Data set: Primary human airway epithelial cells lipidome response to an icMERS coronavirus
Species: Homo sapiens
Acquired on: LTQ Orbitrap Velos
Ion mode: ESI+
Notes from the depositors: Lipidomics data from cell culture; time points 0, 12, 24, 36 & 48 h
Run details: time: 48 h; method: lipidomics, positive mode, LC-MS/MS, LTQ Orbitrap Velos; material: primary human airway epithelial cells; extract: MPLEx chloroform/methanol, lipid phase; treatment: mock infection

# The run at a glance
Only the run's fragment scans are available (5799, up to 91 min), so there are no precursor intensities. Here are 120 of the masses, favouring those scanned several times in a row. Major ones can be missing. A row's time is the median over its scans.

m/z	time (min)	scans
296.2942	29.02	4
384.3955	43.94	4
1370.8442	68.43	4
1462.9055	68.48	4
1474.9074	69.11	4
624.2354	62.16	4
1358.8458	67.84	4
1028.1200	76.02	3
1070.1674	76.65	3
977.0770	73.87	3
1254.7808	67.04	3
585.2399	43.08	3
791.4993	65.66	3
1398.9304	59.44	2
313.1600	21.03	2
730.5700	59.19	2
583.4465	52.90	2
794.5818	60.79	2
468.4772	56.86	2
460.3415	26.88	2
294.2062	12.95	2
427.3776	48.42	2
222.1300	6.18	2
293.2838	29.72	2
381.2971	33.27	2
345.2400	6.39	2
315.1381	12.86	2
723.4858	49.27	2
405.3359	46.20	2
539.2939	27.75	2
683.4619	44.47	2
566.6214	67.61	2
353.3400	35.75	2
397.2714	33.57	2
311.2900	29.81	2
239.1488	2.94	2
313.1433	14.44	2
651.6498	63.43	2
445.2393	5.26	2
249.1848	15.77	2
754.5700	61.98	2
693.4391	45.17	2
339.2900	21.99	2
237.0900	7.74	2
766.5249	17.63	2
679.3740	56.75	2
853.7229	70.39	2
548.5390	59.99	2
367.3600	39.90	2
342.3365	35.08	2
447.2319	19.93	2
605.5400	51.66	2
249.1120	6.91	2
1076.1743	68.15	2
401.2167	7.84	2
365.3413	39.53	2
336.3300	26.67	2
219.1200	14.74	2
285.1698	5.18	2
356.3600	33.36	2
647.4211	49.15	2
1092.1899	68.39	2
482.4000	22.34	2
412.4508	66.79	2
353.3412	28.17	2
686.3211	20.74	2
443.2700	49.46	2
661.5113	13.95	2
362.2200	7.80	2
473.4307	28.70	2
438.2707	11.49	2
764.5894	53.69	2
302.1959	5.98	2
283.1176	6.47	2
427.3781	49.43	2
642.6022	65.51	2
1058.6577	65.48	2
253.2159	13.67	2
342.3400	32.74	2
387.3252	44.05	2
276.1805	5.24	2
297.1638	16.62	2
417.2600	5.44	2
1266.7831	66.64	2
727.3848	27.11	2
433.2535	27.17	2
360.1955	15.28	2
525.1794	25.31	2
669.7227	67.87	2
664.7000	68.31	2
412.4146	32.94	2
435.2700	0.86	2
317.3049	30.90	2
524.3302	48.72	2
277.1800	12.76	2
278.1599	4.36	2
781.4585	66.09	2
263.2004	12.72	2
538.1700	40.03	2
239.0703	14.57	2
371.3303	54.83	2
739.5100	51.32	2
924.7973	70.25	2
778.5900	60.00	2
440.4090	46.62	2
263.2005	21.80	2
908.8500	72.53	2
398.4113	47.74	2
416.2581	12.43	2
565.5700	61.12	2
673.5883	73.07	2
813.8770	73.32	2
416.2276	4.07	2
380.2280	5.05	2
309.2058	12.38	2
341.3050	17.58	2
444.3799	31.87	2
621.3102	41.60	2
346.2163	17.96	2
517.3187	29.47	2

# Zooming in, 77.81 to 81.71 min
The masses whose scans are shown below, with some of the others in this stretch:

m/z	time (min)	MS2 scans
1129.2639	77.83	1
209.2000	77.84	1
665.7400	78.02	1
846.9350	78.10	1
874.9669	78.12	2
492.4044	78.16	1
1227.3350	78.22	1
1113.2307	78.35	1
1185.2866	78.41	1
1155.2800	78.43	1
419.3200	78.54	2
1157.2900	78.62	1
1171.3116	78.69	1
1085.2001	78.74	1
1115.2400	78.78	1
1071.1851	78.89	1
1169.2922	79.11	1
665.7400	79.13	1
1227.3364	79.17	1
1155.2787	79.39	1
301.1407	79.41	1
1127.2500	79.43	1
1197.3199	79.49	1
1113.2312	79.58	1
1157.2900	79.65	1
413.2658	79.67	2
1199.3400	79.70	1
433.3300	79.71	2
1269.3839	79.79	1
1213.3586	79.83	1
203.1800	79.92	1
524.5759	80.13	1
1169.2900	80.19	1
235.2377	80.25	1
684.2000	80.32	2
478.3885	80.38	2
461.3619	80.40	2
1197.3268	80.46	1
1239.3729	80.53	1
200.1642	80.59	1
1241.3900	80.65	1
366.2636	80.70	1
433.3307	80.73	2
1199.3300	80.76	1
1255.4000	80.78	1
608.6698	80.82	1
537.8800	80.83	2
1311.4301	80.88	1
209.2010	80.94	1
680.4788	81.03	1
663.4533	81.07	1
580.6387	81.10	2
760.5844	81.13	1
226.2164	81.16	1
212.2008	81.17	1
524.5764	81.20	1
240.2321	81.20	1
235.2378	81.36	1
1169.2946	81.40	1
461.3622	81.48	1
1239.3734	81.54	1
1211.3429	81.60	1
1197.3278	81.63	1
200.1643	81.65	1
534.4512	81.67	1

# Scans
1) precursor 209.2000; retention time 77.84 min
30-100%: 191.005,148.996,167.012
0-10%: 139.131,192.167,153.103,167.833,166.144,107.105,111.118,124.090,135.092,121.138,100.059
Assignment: Best ion formula, uncertain: C13H25N2+. This scan alone may not settle the call. Some main peaks are unassigned, so the spectrum may be mixed.

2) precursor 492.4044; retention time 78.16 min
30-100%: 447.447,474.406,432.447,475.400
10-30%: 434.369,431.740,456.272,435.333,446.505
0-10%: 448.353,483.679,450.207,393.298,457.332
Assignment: Best ion formula, uncertain: C30H54NO4+. Some main peaks are unassigned, so the spectrum may be mixed.

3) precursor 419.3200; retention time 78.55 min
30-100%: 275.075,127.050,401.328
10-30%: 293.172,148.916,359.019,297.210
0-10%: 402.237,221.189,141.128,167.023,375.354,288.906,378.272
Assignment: Low-mass fragments fit 141.128 C9H17O+, 127.050 C5H7N2O2+. No formula scored well. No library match.

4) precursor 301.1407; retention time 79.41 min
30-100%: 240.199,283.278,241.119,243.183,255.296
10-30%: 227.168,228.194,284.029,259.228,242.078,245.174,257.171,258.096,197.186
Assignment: Best ion formula, uncertain: C16H22NaO4+. Some main peaks are unassigned, so the spectrum may be mixed.

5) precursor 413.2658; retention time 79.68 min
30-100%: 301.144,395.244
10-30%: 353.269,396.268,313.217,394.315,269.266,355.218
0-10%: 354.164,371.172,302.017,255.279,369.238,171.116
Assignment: Best ion formula, uncertain: C24H38NaO4+.

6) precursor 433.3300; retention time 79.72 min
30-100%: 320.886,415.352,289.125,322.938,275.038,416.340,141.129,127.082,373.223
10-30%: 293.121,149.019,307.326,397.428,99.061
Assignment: Best ion formula, uncertain: C27H45O4+. Some main peaks are unassigned, so the spectrum may be mixed.

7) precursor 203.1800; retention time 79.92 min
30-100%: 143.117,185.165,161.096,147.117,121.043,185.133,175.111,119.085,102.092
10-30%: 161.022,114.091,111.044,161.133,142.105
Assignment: Losses from the precursor: C3H6 to 161.133, C4H8 to 147.117. Low-mass fragments fit 147.117 C11H15+, 119.085 C9H11+. No formula scored well. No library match.

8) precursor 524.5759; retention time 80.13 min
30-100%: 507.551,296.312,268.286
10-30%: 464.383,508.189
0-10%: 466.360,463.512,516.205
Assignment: Best ion formula, uncertain: C35H74NO+.

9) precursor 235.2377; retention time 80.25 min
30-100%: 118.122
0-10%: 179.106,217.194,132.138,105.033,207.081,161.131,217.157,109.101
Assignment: Composition C12H31N2O2+; not identified further. (p = 0.97).
Peak formulas, by exact mass: 118.122 C6H16NO+

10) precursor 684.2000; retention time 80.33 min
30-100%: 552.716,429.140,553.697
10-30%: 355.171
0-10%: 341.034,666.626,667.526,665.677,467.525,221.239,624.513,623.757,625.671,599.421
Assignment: Reads as siloxane background ion. This scan alone may not settle the call. (p = 0.93)

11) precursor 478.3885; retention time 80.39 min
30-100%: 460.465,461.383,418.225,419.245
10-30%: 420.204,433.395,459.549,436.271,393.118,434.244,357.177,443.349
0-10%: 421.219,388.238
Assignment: Best ion formula, uncertain: C29H52NO4+. Some main peaks are unassigned, so the spectrum may be mixed.

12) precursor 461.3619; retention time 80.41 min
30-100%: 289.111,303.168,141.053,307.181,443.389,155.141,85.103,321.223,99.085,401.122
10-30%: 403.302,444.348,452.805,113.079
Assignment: Best ion formula, uncertain: C29H49O4+. This scan alone may not settle the call. Some main peaks are unassigned, so the spectrum may be mixed.

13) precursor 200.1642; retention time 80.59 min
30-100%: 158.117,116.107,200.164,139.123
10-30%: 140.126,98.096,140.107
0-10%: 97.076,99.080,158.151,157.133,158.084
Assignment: C11H22NO2+; most likely C11H21NO2 as [M+H]+. No structure assigned. (p = 0.74).
Peak formulas, by exact mass: 200.164 precursor; 158.117 C8H16NO2+; 140.107 C8H14NO+; 116.107 C6H14NO+; 98.096 C6H12N+

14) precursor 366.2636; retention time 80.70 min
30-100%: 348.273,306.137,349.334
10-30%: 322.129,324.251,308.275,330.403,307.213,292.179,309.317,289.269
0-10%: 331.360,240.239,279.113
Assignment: Best ion formula, uncertain: C21H36NO4+. This scan alone may not settle the call. Some main peaks are unassigned, so the spectrum may be mixed.

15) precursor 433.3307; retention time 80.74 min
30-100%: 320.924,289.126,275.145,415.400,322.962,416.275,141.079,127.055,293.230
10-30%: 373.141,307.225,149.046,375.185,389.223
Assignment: Low-mass fragments fit 127.055 C10H7+. No formula scored well. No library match.

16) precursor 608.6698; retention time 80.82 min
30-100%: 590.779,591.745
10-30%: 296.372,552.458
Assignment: Best ion formula, uncertain: C41H86NO+.

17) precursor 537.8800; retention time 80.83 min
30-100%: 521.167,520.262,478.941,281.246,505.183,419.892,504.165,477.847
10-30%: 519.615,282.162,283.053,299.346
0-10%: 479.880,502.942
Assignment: Reads as inorganic or metal-containing ion. This scan alone may not settle the call. (p = 0.78)

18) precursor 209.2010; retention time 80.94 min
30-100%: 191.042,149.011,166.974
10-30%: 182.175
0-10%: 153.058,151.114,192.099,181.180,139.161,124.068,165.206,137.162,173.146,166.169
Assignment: Composition C13H25N2+; not identified further. This scan alone may not settle the call. Some main peaks are unassigned, so the spectrum may be mixed.

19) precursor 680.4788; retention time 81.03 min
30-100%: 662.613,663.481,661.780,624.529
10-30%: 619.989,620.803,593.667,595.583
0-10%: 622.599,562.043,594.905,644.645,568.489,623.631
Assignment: Best ion formula, uncertain: C42H67NO4P+. Another ion of the same compound would help confirm this.

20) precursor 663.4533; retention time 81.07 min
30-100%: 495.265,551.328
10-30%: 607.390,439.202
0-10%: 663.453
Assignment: Likely Tris(2,4-di-tert-butylphenyl)phosphate, CC(C)(C)c1ccc(OP(=O)(Oc2ccc(C(C)(C)C)cc2C(C)(C)C)Oc2ccc(C(C)(C)C)cc2C(C)(C)C)c(C(C)(C)C)c1 (C42H63O4P, [M+H]+). (p = 0.80). Class: Organic phosphoric acids and derivatives.
Peak formulas, by exact mass: 663.453 precursor; 607.390 C38H56O4P+; 551.328 C34H48O4P+; 495.265 C30H40O4P+; 439.202 C26H32O4P+
Structure candidates for C42H63O4P [M+H]+, most likely first: Tris(2,4-di-tert-butylphenyl)phosphate, CC(C)(C)c1ccc(OP(=O)(Oc2ccc(C(C)(C)C)cc2C(C)(C)C)Oc2ccc(C(C)(C)C)cc2C(C)(C)C)c(C(C)(C)C)c1, p=0.80; tris(3,5-ditert-butylphenyl) phosphate, CC(C)(C)c1cc(OP(=O)(Oc2cc(C(C)(C)C)cc(C(C)(C)C)c2)Oc2cc(C(C)(C)C)cc(C(C)(C)C)c2)cc(C(C)(C)C)c1, p=0.04; other, p=0.16

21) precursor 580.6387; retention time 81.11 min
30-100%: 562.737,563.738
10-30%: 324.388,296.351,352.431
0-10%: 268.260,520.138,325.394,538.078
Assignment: Reads as inorganic or metal-containing ion. (p = 0.80)

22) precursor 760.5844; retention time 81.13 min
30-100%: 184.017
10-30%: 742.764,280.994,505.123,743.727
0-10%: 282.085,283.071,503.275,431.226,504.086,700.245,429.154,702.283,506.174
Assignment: Best ion formula, uncertain: C42H83NO8P+.

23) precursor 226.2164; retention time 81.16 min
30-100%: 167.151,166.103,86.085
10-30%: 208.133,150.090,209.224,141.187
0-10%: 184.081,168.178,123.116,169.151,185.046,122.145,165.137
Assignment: Best ion formula, uncertain: C14H28NO+. This scan alone may not settle the call. Some main peaks are unassigned, so the spectrum may be mixed.

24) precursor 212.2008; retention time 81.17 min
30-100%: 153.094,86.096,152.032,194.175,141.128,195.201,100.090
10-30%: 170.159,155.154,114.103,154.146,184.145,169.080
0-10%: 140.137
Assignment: Best ion formula, uncertain: C13H26NO+. Some main peaks are unassigned, so the spectrum may be mixed.

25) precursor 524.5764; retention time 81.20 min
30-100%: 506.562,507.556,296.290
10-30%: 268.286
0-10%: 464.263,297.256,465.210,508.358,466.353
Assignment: Best ion formula, uncertain: C35H74NO+.

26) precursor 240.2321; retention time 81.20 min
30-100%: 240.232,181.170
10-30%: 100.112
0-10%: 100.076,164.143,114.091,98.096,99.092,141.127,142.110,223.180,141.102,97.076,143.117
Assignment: Best ion formula, uncertain: C15H30NO+.

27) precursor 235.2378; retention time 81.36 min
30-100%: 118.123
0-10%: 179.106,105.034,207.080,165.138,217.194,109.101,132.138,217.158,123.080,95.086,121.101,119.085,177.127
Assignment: Composition C12H31N2O2+; not identified further. (p = 0.97).
Peak formulas, by exact mass: 118.123 C6H16NO+

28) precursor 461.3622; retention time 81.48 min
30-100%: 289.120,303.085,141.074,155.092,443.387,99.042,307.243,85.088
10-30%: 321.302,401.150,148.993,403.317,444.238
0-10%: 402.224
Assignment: Best ion formula, uncertain: C29H49O4+. This scan alone may not settle the call. Some main peaks are unassigned, so the spectrum may be mixed.

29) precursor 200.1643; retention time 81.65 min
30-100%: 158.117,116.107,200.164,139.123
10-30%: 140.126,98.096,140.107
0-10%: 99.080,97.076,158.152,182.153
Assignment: C11H22NO2+; most likely C11H21NO2 as [M+H]+. No structure assigned. (p = 0.74).
Peak formulas, by exact mass: 200.164 precursor; 158.117 C8H16NO2+; 140.107 C8H14NO+; 116.107 C6H14NO+; 98.096 C6H12N+

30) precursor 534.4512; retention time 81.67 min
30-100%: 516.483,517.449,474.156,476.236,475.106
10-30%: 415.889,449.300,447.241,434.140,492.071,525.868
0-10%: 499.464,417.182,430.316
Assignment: Best ion formula, uncertain: C33H60NO4+.

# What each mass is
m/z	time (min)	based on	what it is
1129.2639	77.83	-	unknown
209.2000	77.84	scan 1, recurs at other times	tentatively C13H25N2+ (the spectrum may be mixed) (perhaps background, or a peak's tail)
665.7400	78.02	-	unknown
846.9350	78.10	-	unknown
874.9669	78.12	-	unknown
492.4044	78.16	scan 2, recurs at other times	tentatively C30H54NO4+ (the spectrum may be mixed) (perhaps background, or a peak's tail)
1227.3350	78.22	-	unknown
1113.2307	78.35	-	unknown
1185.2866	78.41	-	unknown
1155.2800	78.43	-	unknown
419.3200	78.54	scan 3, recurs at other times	unknown (perhaps background, or a peak's tail)
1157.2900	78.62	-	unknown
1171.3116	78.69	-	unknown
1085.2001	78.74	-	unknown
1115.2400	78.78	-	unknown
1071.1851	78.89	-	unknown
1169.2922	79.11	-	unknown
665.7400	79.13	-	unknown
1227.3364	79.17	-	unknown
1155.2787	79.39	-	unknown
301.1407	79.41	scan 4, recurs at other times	tentatively C16H22NaO4+ (the spectrum may be mixed) (perhaps background, or a peak's tail)
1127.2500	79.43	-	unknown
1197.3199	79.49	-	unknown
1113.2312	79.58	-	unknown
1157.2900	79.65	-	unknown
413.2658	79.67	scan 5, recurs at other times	tentatively C24H38NaO4+ (perhaps background, or a peak's tail)
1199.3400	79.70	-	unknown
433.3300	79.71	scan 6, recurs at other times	tentatively C27H45O4+ (the spectrum may be mixed) (perhaps background, or a peak's tail)
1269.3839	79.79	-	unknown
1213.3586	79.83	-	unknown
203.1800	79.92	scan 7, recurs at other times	unknown (perhaps background, or a peak's tail)
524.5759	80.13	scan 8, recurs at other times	tentatively C35H74NO+ (perhaps background, or a peak's tail)
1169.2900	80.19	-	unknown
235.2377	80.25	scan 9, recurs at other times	C12H31N2O2+ (perhaps background, or a peak's tail)
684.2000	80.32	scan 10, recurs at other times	probably a siloxane background ion (perhaps background, or a peak's tail)
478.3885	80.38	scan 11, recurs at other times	tentatively C29H52NO4+ (the spectrum may be mixed) (perhaps background, or a peak's tail)
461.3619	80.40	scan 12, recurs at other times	tentatively C29H49O4+ (the spectrum may be mixed) (perhaps background, or a peak's tail)
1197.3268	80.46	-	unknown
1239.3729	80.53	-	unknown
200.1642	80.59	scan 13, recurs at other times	probably C11H21NO2 [M+H]+ (perhaps background, or a peak's tail)
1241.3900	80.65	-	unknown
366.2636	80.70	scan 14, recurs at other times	tentatively C21H36NO4+ (the spectrum may be mixed) (perhaps background, or a peak's tail)
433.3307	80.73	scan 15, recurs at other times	unknown (perhaps background, or a peak's tail)
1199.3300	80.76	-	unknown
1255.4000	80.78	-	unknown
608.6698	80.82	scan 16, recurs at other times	tentatively C41H86NO+ (perhaps background, or a peak's tail)
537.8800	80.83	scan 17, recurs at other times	probably an inorganic or metal-containing ion (perhaps background, or a peak's tail)
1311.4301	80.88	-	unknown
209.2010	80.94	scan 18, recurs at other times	probably C13H25N2+ (the spectrum may be mixed) (perhaps background, or a peak's tail)
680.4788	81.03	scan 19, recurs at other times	tentatively C42H67NO4P+ (perhaps background, or a peak's tail)
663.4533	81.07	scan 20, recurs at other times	likely Tris(2,4-di-tert-butylphenyl)phosphate, C42H63O4P [M+H]+, usually a lab contaminant (perhaps background, or a peak's tail)
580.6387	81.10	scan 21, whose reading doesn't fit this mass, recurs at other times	unknown (perhaps background, or a peak's tail)
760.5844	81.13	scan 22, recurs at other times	tentatively C42H83NO8P+ (perhaps background, or a peak's tail)
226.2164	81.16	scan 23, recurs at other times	tentatively C14H28NO+ (the spectrum may be mixed) (perhaps background, or a peak's tail)
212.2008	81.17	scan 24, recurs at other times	tentatively C13H26NO+ (the spectrum may be mixed) (perhaps background, or a peak's tail)
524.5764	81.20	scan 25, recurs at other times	tentatively C35H74NO+ (perhaps background, or a peak's tail)
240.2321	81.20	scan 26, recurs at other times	tentatively C15H30NO+ (perhaps background, or a peak's tail)
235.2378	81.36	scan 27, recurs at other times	C12H31N2O2+ (perhaps background, or a peak's tail)
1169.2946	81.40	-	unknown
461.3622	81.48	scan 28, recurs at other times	tentatively C29H49O4+ (the spectrum may be mixed) (perhaps background, or a peak's tail)
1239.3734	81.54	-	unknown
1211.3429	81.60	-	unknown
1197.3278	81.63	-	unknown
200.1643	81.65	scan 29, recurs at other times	probably C11H21NO2 [M+H]+ (perhaps background, or a peak's tail)
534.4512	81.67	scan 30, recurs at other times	tentatively C33H60NO4+ (perhaps background, or a peak's tail)